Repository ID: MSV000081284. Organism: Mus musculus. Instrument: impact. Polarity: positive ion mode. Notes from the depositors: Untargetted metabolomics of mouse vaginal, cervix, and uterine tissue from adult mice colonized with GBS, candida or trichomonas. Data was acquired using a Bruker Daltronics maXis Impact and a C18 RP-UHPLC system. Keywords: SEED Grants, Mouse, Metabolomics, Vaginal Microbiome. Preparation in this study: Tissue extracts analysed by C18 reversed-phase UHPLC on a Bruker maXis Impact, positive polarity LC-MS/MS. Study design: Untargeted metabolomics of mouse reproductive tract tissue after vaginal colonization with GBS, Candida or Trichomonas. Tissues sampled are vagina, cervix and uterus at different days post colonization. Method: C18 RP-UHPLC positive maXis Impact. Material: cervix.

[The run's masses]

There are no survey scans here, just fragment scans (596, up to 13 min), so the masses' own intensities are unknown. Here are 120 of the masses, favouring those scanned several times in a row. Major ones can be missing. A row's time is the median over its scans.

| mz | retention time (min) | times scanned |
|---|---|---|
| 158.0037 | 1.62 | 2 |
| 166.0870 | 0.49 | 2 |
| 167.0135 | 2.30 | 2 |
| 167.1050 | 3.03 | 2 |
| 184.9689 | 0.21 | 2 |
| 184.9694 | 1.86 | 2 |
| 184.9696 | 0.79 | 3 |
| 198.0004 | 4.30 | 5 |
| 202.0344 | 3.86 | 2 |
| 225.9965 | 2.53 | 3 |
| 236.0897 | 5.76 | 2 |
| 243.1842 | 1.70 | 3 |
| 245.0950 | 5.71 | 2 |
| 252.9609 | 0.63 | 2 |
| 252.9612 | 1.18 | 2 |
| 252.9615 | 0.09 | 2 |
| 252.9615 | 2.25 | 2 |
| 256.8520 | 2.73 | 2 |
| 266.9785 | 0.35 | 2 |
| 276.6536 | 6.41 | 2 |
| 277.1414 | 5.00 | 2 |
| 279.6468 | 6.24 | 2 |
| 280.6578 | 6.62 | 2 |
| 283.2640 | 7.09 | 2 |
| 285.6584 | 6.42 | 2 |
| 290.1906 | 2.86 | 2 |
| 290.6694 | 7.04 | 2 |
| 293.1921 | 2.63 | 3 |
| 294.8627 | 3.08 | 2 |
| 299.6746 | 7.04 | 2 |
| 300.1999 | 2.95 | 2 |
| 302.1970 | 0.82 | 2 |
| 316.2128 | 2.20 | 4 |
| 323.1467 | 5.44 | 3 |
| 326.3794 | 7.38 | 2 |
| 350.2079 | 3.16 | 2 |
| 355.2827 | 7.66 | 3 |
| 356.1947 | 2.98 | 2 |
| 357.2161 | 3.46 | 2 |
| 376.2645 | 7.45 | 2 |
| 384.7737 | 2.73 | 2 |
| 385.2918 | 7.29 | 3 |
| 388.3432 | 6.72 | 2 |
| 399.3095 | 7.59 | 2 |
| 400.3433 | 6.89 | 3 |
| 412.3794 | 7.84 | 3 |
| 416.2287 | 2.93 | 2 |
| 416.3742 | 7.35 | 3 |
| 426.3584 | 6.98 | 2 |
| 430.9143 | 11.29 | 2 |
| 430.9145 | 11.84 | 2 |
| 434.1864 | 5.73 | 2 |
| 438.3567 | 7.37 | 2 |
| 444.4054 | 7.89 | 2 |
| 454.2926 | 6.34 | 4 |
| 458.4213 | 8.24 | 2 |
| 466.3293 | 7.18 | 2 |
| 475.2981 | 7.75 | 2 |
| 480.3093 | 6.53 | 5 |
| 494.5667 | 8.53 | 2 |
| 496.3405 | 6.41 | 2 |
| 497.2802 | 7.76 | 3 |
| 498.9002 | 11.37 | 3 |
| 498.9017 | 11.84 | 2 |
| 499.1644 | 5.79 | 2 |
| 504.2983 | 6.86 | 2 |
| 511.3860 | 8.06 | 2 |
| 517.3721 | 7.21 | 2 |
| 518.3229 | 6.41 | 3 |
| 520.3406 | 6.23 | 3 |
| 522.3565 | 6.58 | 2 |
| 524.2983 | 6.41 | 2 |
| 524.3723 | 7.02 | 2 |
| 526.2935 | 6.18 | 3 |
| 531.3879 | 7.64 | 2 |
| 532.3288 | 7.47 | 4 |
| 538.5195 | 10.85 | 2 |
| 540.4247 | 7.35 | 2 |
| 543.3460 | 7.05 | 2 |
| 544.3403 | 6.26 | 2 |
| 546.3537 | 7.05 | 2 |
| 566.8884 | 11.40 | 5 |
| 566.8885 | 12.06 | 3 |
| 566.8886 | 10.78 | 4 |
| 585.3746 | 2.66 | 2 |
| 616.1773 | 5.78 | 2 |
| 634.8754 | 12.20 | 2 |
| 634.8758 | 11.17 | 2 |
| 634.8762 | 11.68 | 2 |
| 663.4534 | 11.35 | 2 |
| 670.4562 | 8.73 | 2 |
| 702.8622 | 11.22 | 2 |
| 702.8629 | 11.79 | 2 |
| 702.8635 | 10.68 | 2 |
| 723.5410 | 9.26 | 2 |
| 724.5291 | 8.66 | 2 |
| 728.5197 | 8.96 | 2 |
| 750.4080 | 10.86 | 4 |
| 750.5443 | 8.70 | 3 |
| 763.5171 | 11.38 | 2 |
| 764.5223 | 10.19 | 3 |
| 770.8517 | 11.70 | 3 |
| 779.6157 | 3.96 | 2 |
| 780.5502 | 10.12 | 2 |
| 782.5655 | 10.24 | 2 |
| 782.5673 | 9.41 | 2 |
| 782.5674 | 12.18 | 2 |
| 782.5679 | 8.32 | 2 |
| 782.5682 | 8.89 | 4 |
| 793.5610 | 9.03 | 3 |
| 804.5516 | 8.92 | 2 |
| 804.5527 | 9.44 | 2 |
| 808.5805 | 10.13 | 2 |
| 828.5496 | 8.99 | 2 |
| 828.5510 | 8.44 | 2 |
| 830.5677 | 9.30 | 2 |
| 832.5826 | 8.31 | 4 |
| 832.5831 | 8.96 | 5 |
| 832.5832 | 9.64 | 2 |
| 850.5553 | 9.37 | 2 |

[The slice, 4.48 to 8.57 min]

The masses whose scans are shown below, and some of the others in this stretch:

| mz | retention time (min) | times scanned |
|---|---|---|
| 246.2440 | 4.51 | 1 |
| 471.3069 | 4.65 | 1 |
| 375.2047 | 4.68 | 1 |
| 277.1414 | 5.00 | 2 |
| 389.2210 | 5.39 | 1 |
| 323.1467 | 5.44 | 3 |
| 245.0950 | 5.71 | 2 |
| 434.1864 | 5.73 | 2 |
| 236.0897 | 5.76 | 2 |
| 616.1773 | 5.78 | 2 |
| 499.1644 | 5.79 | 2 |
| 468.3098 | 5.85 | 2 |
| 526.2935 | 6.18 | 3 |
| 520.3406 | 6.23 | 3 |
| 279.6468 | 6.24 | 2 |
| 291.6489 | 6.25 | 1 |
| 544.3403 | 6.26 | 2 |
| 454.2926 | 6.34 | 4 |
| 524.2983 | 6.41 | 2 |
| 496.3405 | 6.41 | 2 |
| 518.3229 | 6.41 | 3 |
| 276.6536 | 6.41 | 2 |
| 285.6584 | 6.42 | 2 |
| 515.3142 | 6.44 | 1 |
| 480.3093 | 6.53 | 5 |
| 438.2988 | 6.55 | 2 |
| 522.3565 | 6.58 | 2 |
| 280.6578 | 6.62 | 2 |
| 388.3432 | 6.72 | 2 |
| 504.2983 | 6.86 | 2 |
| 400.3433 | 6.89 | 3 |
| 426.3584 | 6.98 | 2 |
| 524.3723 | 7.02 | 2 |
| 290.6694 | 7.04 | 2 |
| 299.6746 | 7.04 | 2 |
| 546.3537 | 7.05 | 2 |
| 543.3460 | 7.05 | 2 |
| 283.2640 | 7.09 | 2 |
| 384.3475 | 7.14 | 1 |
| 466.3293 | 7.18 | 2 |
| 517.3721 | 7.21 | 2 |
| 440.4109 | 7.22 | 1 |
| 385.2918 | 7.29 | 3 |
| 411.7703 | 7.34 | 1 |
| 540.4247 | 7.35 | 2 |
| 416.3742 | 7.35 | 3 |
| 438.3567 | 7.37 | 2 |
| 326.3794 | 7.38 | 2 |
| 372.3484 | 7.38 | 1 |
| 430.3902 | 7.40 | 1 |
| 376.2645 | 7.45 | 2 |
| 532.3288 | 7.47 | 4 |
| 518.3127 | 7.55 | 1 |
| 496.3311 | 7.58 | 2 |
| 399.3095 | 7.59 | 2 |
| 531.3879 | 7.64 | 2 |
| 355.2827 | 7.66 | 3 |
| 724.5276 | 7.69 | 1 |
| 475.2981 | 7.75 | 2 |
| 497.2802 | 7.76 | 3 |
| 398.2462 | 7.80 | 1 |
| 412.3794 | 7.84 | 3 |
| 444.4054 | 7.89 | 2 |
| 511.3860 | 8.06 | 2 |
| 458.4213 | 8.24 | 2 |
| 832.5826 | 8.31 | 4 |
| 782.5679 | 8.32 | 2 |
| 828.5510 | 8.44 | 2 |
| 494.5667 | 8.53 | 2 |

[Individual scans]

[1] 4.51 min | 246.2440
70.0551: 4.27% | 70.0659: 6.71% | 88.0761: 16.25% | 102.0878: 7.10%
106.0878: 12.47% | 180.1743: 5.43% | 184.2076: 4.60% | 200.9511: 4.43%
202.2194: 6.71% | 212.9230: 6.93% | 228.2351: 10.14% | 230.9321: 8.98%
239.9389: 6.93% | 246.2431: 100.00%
C14H32NO2+; most likely C14H31NO2 as [M+H]+. No structure assigned.

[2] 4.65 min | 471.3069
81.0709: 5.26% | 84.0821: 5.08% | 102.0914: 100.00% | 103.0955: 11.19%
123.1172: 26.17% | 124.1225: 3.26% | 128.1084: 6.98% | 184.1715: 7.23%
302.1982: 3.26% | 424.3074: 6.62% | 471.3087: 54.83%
C24H43N2O7+; most likely C24H42N2O7 as [M+H]+. No structure assigned. Estimated probability 0.80.
Peak assignments:
- m/z 81.0709 C6H9+
- m/z 102.0914 C5H12NO+
- m/z 123.1172 C9H15+
- m/z 128.1084 C7H14NO+
- m/z 471.3087 precursor

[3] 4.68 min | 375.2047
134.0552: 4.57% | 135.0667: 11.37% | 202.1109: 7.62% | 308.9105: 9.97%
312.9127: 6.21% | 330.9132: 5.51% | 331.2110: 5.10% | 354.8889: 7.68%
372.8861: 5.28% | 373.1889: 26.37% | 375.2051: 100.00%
Ion formula C22H28N2NaO2+; adduct and structure open. This ion alone may not settle the call.

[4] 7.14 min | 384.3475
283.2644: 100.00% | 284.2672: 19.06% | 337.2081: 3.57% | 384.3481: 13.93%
Ion formula C23H46NO3+; adduct and structure open. This scan alone may not settle the call. Estimated probability 0.98.
Peak assignments:
- m/z 283.2644 C18H35O2+
- m/z 384.3481 precursor

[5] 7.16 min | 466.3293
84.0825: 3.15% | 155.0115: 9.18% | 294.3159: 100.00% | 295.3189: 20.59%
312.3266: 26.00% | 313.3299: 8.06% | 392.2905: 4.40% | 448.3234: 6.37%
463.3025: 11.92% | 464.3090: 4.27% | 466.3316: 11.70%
Likely the lipid LPE O-18:1 (C23H48NO6P, [M+H]+). This scan alone may not settle the call. Estimated probability 0.84.
Peak assignments:
- m/z 155.0115 C3H8O5P+
- m/z 294.3159 C20H40N+
- m/z 312.3266 C20H42NO+
- m/z 466.3316 precursor

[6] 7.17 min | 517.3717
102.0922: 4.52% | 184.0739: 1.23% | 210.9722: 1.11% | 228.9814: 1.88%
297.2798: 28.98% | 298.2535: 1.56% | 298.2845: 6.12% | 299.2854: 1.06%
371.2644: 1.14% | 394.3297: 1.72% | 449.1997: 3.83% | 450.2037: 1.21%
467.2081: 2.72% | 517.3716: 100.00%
Tentative composition C26H54NaO8+. This ion alone may not settle the call. Estimated probability 0.73.
Peak assignments:
- m/z 297.2798 C19H37O2+
- m/z 517.3716 precursor

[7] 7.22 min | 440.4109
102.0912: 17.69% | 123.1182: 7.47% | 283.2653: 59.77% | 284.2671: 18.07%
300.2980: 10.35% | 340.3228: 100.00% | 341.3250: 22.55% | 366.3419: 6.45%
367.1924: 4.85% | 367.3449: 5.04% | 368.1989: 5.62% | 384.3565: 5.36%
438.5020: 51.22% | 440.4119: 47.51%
C27H54NO3+; most likely C27H53NO3 as [M+H]+. No structure assigned. This scan alone may not settle the call. Estimated probability 0.91.
Peak assignments:
- m/z 102.0912 C5H12NO+
- m/z 123.1182 C9H15+
- m/z 283.2653 C18H35O2+
- m/z 340.3228 C21H42NO2+
- m/z 440.4119 precursor
Possible structures for C27H53NO3 [M+H]+ (probability):
- CCCCCCCCCCCCCCCC(=O)OCCN1C(C)(C)CC(O)CC1(C)C (in silico): 0.18
- other: 0.82

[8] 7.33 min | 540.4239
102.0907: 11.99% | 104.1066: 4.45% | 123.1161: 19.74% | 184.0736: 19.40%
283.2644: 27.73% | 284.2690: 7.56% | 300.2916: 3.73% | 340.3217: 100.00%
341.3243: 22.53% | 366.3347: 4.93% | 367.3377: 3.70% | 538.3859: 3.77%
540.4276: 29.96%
C31H58NO6+; most likely C31H57NO6 as [M+H]+. No structure assigned. Estimated probability 0.80. Likely class: Fatty Acyls.
Peak assignments:
- m/z 102.0907 C5H12NO+
- m/z 104.1066 C5H14NO+
- m/z 283.2644 C18H35O2+
- m/z 340.3217 C21H42NO2+
- m/z 540.4276 precursor
Possible structures for C31H57NO6 [M+H]+ (probability):
- CCCCCCCCCCCCCCCC(=O)OCCN1C(C)(C)CC(OC(=O)CCC(=O)O)CC1(C)C (in silico): 0.23
- other: 0.77

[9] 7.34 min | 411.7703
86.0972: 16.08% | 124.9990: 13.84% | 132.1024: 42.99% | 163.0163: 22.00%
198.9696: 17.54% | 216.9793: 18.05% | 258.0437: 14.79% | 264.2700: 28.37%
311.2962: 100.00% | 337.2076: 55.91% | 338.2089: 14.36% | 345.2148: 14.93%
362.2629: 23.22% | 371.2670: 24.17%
Small ions: 132.1024 C6H14NO2+, 86.0972 C5H12N+. No formula scored well. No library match.

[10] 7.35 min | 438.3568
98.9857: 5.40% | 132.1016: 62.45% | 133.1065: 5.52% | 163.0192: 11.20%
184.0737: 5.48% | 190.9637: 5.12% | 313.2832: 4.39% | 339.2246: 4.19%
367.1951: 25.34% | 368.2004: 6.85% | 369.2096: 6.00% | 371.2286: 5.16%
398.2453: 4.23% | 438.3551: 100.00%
C24H49NNaO4+; most likely C24H49NO4 as [M+Na]+. No structure assigned. This scan alone may not settle the call. Estimated probability 0.73.
Peak assignments:
- m/z 132.1016 C6H14NO2+
- m/z 438.3551 precursor
Possible structures for C24H49NO4 [M+Na]+ (probability):
- CCCCCCCCCCCCCCCCCC(=O)OCCN(CCO)CCO: 0.37
- other: 0.63

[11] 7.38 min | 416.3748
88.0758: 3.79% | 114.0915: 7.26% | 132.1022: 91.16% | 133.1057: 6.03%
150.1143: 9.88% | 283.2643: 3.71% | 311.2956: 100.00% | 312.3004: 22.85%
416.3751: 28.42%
Appears at about the same time as scan 10, and together they fit one molecule, C24H49NO4, as [M+Na]+ there and [M+H]+ here. [M+H]+ of C24H49NO4; a weak lead is CCCCCCCCCCCCCCCCCC(=O)OCCN(CCO)CCO or something close to it. Estimated probability 0.63. Likely class: Fatty Acyls.
Peak assignments:
- m/z 114.0915 C6H12NO+
- m/z 132.1022 C6H14NO2+
- m/z 311.2956 C20H39O2+
- m/z 416.3751 precursor

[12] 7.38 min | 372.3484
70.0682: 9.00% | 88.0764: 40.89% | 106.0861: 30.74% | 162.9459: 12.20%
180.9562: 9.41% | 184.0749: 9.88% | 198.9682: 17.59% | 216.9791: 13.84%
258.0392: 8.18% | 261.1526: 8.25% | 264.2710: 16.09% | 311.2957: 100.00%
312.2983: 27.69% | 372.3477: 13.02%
C22H46NO3+; most likely C22H45NO3 as [M+H]+. No structure assigned. This scan alone may not settle the call. Estimated probability 0.74.
Peak assignments:
- m/z 88.0764 C4H10NO+
- m/z 106.0861 C4H12NO2+
- m/z 311.2957 C20H39O2+ (C2H7NO lost)
- m/z 372.3477 precursor
Possible structures for C22H45NO3 [M+H]+ (probability):
- N,N-bis(2-hydroxyethyl)octadecanamide, CCCCCCCCCCCCCCCCCC(=O)N(CCO)CCO: 0.19
- 2-(2-aminoethoxy)ethyl octadecanoate, CCCCCCCCCCCCCCCCCC(=O)OCCOCCN: 0.04
- other: 0.77

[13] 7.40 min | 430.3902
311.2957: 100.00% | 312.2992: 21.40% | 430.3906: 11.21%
[M]+ of C25H52NO4; a weak lead is bis(2-hydroxyethyl)-methyl-(2-octadecanoyloxyethyl)azanium, CCCCCCCCCCCCCCCCCC(=O)OCC[N+](C)(CCO)CCO or something close to it. Estimated probability 0.62.
Peak assignments:
- m/z 311.2957 C20H39O2+
- m/z 430.3906 precursor

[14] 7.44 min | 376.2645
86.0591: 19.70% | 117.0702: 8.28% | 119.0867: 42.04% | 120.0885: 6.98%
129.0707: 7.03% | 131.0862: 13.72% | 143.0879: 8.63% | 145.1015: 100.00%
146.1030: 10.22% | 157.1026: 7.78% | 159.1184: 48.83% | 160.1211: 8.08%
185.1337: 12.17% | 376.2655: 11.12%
Tentative composition C26H34NO+. Estimated probability 0.58.
Peak assignments:
- m/z 117.0702 C9H9+
- m/z 119.0867 C9H11+
- m/z 129.0707 C10H9+
- m/z 131.0862 C10H11+
- m/z 145.1015 C11H13+
- m/z 157.1026 C12H13+
- m/z 185.1337 C14H17+
- m/z 376.2655 precursor

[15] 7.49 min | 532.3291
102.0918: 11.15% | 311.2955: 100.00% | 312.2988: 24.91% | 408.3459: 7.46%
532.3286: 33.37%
Small ions: 102.0918 C5H12NO+. Formula candidates: C25H51NNaO7S+ 0.09. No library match.

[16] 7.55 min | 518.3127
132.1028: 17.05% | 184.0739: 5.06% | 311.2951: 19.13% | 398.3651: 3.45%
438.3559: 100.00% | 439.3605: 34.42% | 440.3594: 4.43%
C24H49NNaO7S+; most likely C24H49NO7S as [M+Na]+. No structure assigned. Estimated probability 0.89.
Peak assignments:
- m/z 132.1028 C6H14NO2+
- m/z 311.2951 C20H39O2+
- m/z 438.3559 C24H49NNaO4+ (SO3 lost)
Possible structures for C24H49NO7S [M+Na]+ (probability):
- CCCCCCCCCCCCCCCCCC(=O)OCCN(CCO)CCOS(=O)(=O)O (in silico): 0.21
- other: 0.79

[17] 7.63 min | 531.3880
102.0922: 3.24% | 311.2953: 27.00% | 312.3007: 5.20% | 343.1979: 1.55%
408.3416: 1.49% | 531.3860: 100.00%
Tentative composition C27H56NaO8+. This ion alone may not settle the call. Estimated probability 0.73.
Peak assignments:
- m/z 311.2953 C20H39O2+
- m/z 531.3860 precursor

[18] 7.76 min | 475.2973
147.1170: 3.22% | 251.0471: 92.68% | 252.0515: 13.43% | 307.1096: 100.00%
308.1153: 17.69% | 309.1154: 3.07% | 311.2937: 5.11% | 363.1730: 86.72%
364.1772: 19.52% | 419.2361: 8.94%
C28H44O4P+; most likely C28H43O4P as [M+H]+. No structure assigned. Estimated probability 0.90.
Peak assignments:
- m/z 251.0471 C12H12O4P+
- m/z 307.1096 C16H20O4P+
- m/z 363.1730 C20H28O4P+
- m/z 419.2361 C24H36O4P+ (C4H8 lost)

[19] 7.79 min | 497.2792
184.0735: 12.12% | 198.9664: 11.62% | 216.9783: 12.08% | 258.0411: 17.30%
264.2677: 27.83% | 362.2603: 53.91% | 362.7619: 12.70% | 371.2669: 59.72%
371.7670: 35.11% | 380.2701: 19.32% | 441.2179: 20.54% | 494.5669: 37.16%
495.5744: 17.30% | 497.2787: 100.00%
Elutes with scan 18, and together they fit one molecule, C28H43O4P, as [M+H]+ there and [M+Na]+ here. Going by this scan only: Tentative composition C24H41N4O5S+. This scan alone may not settle the call.

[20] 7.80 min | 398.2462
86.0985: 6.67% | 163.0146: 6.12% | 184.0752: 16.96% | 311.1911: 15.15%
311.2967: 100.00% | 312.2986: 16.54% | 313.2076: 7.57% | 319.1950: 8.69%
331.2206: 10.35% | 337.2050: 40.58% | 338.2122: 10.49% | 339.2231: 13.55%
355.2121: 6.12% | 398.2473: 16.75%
Tentative composition C26H33NNaO+. This ion alone may not settle the call. Some main peaks are unassigned, so the spectrum may be mixed.

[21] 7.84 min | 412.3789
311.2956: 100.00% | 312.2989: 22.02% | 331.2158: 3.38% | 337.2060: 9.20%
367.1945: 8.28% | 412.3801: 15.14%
Formula candidates: C25H50NO3+ 0.17. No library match.

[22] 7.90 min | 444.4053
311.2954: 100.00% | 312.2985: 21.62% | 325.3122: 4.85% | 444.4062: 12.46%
Tentative composition C26H54NO4+. Estimated probability 0.68.
Peak assignments:
- m/z 311.2954 C20H39O2+
- m/z 325.3122 C21H41O2+
- m/z 444.4062 precursor
Possible structures for C26H54NO4 [M]+ (probability):
- CCCCCCCCCCCCCCCCCC(=O)OCC[N+](C)(C)CCOCCO (in silico): 0.11
- other: 0.89

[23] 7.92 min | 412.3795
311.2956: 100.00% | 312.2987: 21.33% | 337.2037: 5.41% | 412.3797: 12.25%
Tentative composition C25H50NO3+. This ion alone may not settle the call. Estimated probability 0.71.
Peak assignments:
- m/z 311.2956 C20H39O2+
- m/z 412.3797 precursor

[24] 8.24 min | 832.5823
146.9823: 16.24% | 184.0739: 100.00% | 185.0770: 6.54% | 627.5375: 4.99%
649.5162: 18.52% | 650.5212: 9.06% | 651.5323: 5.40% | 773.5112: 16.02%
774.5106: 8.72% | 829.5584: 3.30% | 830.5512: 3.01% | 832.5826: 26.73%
Tentative composition C46H84NNaO8P+. Estimated probability 0.61. Likely class: Glycerophospholipids.
Peak assignments:
- m/z 146.9823 C2H5NaO4P+
- m/z 773.5112 C43H75NaO8P+ (C3H9N lost)
- m/z 774.5106 C42H74NNaO8P+ (C4H10 lost)
- m/z 832.5826 precursor

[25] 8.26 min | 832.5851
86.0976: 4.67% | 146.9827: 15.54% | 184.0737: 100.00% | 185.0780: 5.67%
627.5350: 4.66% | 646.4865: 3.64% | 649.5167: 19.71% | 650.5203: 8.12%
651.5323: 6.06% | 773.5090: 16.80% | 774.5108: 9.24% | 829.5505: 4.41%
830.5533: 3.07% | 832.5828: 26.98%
Tentative composition C46H84NNaO8P+. Estimated probability 0.61. Likely class: Glycerophospholipids.
Peak assignments:
- m/z 86.0976 C5H12N+
- m/z 146.9827 C2H5NaO4P+
- m/z 773.5090 C43H75NaO8P+ (C3H9N lost)
- m/z 774.5108 C42H74NNaO8P+ (C4H10 lost)
- m/z 832.5828 precursor

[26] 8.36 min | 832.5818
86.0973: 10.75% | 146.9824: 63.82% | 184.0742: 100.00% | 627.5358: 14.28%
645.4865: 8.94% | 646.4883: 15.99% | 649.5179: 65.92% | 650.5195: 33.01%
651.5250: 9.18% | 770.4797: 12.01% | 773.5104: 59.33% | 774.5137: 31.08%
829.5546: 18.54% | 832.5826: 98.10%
Tentative composition C46H84NNaO8P+. Estimated probability 0.61. Likely class: Glycerophospholipids.
Peak assignments:
- m/z 86.0973 C5H12N+
- m/z 146.9824 C2H5NaO4P+
- m/z 773.5104 C43H75NaO8P+ (C3H9N lost)
- m/z 832.5826 precursor

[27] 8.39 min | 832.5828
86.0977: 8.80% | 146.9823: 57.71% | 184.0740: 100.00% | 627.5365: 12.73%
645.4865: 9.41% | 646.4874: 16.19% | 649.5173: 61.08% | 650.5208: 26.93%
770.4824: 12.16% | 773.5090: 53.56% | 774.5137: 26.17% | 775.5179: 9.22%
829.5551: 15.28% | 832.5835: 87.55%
Tentative composition C46H84NNaO8P+. Estimated probability 0.61. Likely class: Glycerophospholipids.
Peak assignments:
- m/z 146.9823 C2H5NaO4P+
- m/z 773.5090 C43H75NaO8P+ (C3H9N lost)
- m/z 832.5835 precursor

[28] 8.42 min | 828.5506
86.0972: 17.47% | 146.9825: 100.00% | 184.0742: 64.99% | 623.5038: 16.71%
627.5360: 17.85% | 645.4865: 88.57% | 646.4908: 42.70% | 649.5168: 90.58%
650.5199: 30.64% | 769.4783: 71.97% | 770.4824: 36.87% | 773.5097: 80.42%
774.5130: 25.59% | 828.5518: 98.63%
Tentative composition C46H80NNaO8P+. Estimated probability 0.53.
Peak assignments:
- m/z 86.0972 C5H12N+
- m/z 146.9825 C2H5NaO4P+
- m/z 769.4783 C43H71NaO8P+ (C3H9N lost)
- m/z 773.5097 C43H75NaO8P+ (C3H5N lost)
- m/z 828.5518 precursor

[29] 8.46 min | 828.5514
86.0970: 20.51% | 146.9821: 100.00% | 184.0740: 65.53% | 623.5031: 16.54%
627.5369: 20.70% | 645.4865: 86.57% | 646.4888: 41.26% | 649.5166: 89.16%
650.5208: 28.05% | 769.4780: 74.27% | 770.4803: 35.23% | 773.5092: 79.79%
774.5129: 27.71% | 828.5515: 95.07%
Tentative composition C46H80NNaO8P+. Estimated probability 0.53.
Peak assignments:
- m/z 86.0970 C5H12N+
- m/z 146.9821 C2H5NaO4P+
- m/z 769.4780 C43H71NaO8P+ (C3H9N lost)
- m/z 773.5092 C43H75NaO8P+ (C3H5N lost)
- m/z 828.5515 precursor

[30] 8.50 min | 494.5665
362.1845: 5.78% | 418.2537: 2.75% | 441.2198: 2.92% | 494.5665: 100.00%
Tentative composition C34H72N+.

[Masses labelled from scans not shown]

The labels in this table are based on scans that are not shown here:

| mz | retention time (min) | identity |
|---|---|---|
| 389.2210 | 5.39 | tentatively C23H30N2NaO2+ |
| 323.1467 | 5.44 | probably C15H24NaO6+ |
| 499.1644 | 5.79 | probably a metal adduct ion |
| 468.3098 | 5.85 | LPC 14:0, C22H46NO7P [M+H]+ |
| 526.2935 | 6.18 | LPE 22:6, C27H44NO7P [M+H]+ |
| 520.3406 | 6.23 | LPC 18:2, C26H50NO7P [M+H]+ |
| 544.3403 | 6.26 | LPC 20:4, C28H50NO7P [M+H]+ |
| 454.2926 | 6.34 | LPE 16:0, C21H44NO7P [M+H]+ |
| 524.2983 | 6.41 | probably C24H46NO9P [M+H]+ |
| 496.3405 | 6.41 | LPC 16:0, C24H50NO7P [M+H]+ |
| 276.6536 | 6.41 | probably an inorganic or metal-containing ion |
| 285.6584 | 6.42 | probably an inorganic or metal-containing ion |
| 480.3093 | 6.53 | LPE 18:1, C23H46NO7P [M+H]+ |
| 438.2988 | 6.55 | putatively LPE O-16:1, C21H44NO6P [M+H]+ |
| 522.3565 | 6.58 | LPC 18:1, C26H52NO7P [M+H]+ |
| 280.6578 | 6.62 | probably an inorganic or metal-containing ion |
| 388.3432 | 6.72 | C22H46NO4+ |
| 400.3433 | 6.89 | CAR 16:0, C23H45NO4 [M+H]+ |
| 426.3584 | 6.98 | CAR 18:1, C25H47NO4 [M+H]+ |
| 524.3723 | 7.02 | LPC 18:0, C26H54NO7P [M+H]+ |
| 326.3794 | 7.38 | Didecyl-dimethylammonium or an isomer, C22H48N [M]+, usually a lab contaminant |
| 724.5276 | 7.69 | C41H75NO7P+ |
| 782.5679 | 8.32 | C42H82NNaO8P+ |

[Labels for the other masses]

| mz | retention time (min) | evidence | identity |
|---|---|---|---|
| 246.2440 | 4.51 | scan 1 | probably C14H31NO2 [M+H]+ |
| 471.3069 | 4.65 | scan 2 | probably C24H42N2O7 [M+H]+ |
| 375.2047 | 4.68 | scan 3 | probably C22H28N2NaO2+ |
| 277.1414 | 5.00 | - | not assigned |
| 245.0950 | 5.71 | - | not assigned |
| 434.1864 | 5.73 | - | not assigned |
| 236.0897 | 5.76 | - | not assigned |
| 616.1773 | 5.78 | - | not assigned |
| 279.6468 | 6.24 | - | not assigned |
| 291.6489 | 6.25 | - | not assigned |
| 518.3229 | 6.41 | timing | probably [M+Na]+ of the molecule that gives 496.3405 (LPC 16:0) |
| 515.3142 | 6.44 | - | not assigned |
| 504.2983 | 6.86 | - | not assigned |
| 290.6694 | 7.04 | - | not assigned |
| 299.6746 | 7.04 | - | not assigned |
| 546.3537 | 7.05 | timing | probably [M+Na]+ of the molecule that gives 524.3723 (LPC 18:0) |
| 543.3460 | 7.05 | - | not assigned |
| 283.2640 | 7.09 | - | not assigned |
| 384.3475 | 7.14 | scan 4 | probably C23H46NO3+ |
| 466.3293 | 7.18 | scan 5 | likely LPE O-18:1, C23H48NO6P [M+H]+ |
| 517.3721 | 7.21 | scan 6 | tentatively C26H54NaO8+ |
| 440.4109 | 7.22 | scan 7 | probably C27H53NO3 [M+H]+ |
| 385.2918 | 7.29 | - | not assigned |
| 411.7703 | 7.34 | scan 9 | not assigned |
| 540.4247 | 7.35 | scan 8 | probably C31H57NO6 [M+H]+ |
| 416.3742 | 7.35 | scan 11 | tentatively CCCCCCCCCCCCCCCCCC(=O)OCCN(CCO)CCO or an isomer, C24H49NO4 [M+H]+, usually a lab contaminant |
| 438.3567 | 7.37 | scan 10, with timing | probably [M+Na]+ of the molecule that gives 416.3742 (tentatively CCCCCCCCCCCCCCCCCC(=O)OCCN(CCO)CCO or an isomer), usually a lab contaminant |
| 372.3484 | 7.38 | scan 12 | probably C22H45NO3 [M+H]+ |
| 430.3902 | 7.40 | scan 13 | tentatively bis(2-hydroxyethyl)-methyl-(2-octadecanoyloxyethyl)azanium or an isomer, C25H52NO4 [M]+, usually a lab contaminant |
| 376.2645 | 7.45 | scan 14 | tentatively C26H34NO+ |
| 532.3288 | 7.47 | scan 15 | not assigned |
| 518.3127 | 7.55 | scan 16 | probably C24H49NO7S [M+Na]+ |
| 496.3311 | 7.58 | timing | probably [M+H]+ of the molecule that gives 518.3127 (C24H49NO7S) |
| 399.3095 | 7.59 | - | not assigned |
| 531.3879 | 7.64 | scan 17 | tentatively C27H56NaO8+ |
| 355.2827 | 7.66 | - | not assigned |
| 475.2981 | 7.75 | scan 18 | probably C28H43O4P [M+H]+ |
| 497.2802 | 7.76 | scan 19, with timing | tentatively C24H41N4O5S+, though it may just be [M+Na]+ of the molecule that gives 475.2981 (C28H43O4P) |
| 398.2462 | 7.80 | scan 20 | tentatively C26H33NNaO+ (the spectrum may be mixed) |
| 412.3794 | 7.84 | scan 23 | tentatively C25H50NO3+ |
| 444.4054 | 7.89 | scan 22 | tentatively C26H54NO4+ |
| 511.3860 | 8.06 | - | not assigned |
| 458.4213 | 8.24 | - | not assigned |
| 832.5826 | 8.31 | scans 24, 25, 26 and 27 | tentatively C46H84NNaO8P+ |
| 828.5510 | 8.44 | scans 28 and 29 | tentatively C46H80NNaO8P+ |
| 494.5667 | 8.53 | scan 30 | tentatively C34H72N+ |

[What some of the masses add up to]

- At 6.41 min, 2 masses probably come from one molecule, LPC 16:0 (C24H50NO7P): 496.3405 [M+H]+ and 518.3229 [M+Na]+.
- At 7.02 min, 2 masses probably come from one molecule, LPC 18:0 (C26H54NO7P): 524.3723 [M+H]+ and 546.3537 [M+Na]+.
- At 7.35 min, 2 masses probably come from one molecule, tentatively CCCCCCCCCCCCCCCCCC(=O)OCCN(CCO)CCO or an isomer (C24H49NO4), usually a lab contaminant: 416.3742 [M+H]+ and 438.3567 [M+Na]+.
- At 7.55 min, 2 masses probably come from one molecule, C24H49NO7S: 518.3127 [M+Na]+ and 496.3311 [M+H]+.